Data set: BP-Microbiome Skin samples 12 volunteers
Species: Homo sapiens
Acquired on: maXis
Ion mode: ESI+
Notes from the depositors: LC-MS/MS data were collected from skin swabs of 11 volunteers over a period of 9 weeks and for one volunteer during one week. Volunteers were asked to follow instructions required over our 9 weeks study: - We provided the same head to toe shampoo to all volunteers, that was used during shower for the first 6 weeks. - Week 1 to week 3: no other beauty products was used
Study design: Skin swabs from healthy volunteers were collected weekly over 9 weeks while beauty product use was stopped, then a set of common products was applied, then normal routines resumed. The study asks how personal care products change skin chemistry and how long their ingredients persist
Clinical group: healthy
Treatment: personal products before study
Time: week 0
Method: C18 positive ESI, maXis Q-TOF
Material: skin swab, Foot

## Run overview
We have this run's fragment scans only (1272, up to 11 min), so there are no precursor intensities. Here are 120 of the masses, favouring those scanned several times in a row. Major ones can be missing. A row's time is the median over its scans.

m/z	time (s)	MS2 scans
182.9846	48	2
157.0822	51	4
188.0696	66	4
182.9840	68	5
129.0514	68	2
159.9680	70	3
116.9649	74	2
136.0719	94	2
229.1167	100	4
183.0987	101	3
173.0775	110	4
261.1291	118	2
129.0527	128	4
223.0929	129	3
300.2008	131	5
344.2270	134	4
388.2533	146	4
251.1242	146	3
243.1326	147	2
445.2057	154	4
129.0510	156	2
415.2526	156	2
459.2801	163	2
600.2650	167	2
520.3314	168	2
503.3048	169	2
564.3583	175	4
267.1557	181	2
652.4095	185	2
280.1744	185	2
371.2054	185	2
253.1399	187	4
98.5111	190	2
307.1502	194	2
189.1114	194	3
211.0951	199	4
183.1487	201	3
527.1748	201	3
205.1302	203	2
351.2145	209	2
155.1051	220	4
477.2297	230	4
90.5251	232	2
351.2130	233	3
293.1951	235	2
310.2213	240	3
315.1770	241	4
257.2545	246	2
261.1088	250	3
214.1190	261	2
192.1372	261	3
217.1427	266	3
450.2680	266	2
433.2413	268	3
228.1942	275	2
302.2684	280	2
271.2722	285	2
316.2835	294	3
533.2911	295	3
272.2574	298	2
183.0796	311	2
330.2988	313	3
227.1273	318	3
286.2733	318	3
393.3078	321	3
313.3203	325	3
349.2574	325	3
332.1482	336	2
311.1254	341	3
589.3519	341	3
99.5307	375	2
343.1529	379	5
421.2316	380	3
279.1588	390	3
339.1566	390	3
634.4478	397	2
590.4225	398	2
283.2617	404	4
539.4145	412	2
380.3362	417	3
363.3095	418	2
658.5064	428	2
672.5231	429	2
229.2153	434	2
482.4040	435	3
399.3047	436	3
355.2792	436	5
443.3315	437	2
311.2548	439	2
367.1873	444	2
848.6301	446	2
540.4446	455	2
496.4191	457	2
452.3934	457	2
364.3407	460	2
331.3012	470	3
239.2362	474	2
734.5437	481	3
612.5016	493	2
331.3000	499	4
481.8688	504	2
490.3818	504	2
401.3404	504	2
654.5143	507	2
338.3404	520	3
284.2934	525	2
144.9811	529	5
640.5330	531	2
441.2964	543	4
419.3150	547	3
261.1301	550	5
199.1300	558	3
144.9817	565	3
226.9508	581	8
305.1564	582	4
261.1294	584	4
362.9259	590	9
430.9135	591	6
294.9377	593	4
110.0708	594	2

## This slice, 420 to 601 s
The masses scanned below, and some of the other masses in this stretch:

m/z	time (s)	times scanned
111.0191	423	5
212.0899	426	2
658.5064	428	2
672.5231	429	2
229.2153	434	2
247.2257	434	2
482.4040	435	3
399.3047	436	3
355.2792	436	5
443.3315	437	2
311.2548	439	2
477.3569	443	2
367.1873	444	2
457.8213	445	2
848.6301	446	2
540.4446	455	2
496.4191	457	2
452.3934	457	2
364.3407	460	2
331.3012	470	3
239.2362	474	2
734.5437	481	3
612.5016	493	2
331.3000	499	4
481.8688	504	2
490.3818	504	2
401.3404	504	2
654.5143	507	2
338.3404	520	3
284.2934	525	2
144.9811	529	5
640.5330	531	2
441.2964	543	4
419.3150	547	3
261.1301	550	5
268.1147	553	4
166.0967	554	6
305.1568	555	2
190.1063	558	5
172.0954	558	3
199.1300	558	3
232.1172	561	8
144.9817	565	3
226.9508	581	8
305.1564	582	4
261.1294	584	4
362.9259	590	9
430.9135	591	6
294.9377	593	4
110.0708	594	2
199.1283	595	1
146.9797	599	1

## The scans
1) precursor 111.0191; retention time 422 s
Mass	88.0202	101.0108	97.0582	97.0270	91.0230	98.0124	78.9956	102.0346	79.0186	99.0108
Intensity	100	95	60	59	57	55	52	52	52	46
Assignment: No confident match or formula.

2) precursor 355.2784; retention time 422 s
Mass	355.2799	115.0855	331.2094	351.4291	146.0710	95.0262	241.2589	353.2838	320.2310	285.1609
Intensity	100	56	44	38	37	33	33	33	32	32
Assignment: Ion formula probably C19H40NaO4+. This ion alone may not settle the call. Much of the strong signal is not assigned to this ion.

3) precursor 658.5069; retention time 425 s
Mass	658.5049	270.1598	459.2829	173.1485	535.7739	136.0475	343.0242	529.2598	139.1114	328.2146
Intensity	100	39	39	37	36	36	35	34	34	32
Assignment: Ion formula probably C33H72NO11+. A better scan would help confirm this. Much of the strong signal is not assigned to this ion.

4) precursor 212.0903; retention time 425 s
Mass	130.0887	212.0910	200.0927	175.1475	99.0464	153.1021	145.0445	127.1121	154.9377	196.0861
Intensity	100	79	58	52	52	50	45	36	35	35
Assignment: Ion formula probably C8H15NNaO4+. This ion alone may not settle the call. Much of the strong signal is not assigned to this ion.

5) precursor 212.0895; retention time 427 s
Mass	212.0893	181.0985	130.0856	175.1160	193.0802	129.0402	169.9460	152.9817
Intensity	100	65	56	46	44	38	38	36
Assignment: Ion formula probably C8H15NNaO4+. This ion alone may not settle the call.

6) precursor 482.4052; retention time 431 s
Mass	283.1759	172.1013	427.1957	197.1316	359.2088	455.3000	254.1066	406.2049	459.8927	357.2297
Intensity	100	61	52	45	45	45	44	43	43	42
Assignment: The ion is C25H56NO7+. A better scan would help confirm this. Much of the strong signal is not assigned to this ion.

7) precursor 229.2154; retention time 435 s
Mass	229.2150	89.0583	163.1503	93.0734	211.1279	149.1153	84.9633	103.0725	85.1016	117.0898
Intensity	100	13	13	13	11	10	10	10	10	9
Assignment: Ion formula probably C14H29O2+.

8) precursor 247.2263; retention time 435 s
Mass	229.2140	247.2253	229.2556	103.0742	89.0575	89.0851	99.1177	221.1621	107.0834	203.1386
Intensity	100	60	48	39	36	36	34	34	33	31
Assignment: Ion formula probably C14H31O3+. A better scan would help confirm this. Much of the strong signal is not assigned to this ion.

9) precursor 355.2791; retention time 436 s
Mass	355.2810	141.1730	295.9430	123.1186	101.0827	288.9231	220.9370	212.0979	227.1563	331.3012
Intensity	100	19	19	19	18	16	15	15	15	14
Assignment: Ion formula probably C19H40NaO4+. This ion alone may not settle the call. Much of the strong signal is not assigned to this ion.

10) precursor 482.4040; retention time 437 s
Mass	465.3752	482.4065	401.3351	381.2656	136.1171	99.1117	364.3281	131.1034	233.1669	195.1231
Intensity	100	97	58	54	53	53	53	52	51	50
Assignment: The ion is C25H56NO7+. A better scan would help confirm this. Much of the strong signal is not assigned to this ion.

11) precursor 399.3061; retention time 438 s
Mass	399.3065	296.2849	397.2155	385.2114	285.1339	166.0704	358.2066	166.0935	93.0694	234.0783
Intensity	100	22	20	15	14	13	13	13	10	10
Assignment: Ion formula probably C21H44NaO5+. This ion alone may not settle the call. Much of the strong signal is not assigned to this ion.

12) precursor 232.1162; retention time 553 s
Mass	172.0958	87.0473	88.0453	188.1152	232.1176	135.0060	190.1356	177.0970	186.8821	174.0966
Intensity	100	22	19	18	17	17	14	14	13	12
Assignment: Ion formula probably C10H18NO5+. A better scan would help confirm this.

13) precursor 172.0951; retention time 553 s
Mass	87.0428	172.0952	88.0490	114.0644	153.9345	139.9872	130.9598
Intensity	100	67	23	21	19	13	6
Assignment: Ion formula probably C8H14NO3+. A better scan would help confirm this.
Peaks:
  172.0952 = C8H14NO3+ precursor
  87.0428 = C4H7O2+ (loss of C4H7NO)

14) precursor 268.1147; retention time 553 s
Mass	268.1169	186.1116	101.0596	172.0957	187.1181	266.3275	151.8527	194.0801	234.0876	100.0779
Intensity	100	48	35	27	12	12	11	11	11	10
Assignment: C11H19NNaO5+; most likely C11H19NO5 as [M+Na]+. No structure assigned. Class: Carboxylic acids and derivatives. A better scan would help confirm this.
Peaks:
  268.1169 = C11H19NNaO5+ precursor
  186.1116 = C9H16NO3+ (loss of C2H3NaO2)
  101.0596 = C5H9O2+
Candidates for C11H19NO5 [M+Na]+, with the chance of each:
  0.09 CCC(=O)OCCN(CCOC(C)=O)C(C)=O (in silico)
  0.08 2-[formyl(2-propanoyloxyethyl)amino]ethyl propanoate, CCC(=O)OCCN(C=O)CCOC(=O)CC
  0.83 other

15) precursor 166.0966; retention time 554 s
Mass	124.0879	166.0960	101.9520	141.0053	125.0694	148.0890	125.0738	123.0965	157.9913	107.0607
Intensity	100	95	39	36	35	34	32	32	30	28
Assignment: Ion formula probably C8H12N3O+. A better scan would help confirm this.

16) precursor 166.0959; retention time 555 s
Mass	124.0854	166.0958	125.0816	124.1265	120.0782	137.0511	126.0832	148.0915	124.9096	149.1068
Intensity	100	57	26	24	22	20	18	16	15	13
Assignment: Ion formula probably C8H12N3O+. A better scan would help confirm this.

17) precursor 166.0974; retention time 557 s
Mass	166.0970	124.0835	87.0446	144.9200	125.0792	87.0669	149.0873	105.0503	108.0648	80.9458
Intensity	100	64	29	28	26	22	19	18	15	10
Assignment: The ion is C8H12N3O+. A better scan would help confirm this.

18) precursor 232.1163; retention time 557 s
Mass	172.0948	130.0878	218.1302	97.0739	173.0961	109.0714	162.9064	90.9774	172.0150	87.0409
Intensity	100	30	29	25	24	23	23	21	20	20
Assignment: Ion formula probably C10H18NO5+. A better scan would help confirm this. Much of the strong signal is not assigned to this ion.

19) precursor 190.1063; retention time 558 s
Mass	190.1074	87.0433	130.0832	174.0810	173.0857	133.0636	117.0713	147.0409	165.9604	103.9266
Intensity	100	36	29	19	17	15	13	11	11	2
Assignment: The ion is C8H16NO4+. A better scan would help confirm this.

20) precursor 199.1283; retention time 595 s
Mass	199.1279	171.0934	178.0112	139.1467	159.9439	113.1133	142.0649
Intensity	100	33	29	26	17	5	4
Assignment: Unassigned.

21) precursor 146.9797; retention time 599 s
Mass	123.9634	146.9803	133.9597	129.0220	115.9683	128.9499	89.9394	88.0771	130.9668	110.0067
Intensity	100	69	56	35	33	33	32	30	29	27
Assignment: Unassigned.

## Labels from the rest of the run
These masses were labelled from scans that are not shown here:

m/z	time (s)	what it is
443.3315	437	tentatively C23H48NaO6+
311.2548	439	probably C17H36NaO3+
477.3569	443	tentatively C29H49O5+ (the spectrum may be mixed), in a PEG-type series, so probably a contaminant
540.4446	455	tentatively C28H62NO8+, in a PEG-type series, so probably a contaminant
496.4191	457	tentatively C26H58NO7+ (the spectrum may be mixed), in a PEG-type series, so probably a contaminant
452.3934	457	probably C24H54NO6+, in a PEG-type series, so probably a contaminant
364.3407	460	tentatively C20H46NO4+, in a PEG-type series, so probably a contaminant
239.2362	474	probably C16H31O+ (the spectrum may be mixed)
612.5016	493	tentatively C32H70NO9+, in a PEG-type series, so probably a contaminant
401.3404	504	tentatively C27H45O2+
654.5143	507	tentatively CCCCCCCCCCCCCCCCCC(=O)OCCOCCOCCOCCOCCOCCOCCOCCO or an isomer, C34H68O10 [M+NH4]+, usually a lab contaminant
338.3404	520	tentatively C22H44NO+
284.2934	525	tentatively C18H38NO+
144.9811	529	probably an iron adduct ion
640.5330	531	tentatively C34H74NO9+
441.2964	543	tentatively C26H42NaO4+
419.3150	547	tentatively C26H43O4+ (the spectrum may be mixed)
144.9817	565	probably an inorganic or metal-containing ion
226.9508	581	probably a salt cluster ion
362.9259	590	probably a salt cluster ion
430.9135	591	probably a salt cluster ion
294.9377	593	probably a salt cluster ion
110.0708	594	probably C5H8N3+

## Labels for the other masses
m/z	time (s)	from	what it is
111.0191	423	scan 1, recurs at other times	unassigned (perhaps background, or a peak's tail)
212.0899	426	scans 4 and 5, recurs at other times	tentatively C8H15NNaO4+ (the spectrum may be mixed) (perhaps background, or a peak's tail)
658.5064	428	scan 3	tentatively C33H72NO11+ (the spectrum may be mixed)
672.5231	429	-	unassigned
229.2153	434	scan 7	tentatively C14H29O2+
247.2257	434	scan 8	tentatively C14H31O3+ (the spectrum may be mixed)
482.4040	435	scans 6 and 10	probably C25H56NO7+ (the spectrum may be mixed)
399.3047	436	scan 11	tentatively C21H44NaO5+ (the spectrum may be mixed)
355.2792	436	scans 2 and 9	tentatively C19H40NaO4+ (the spectrum may be mixed)
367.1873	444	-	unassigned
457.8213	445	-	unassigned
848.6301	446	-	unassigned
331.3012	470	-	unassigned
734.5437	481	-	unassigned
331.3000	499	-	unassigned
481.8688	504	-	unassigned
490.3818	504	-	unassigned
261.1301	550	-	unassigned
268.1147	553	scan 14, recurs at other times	probably C11H19NO5 [M+Na]+ (perhaps background, or a peak's tail)
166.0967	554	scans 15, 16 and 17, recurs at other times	tentatively C8H12N3O+ (perhaps background, or a peak's tail)
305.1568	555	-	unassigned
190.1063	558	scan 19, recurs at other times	probably C8H16NO4+ (perhaps background, or a peak's tail)
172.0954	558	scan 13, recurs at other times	tentatively C8H14NO3+ (perhaps background, or a peak's tail)
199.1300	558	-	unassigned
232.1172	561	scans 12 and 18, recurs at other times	tentatively C10H18NO5+ (perhaps background, or a peak's tail)
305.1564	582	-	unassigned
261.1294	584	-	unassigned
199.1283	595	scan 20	unassigned
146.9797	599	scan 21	unassigned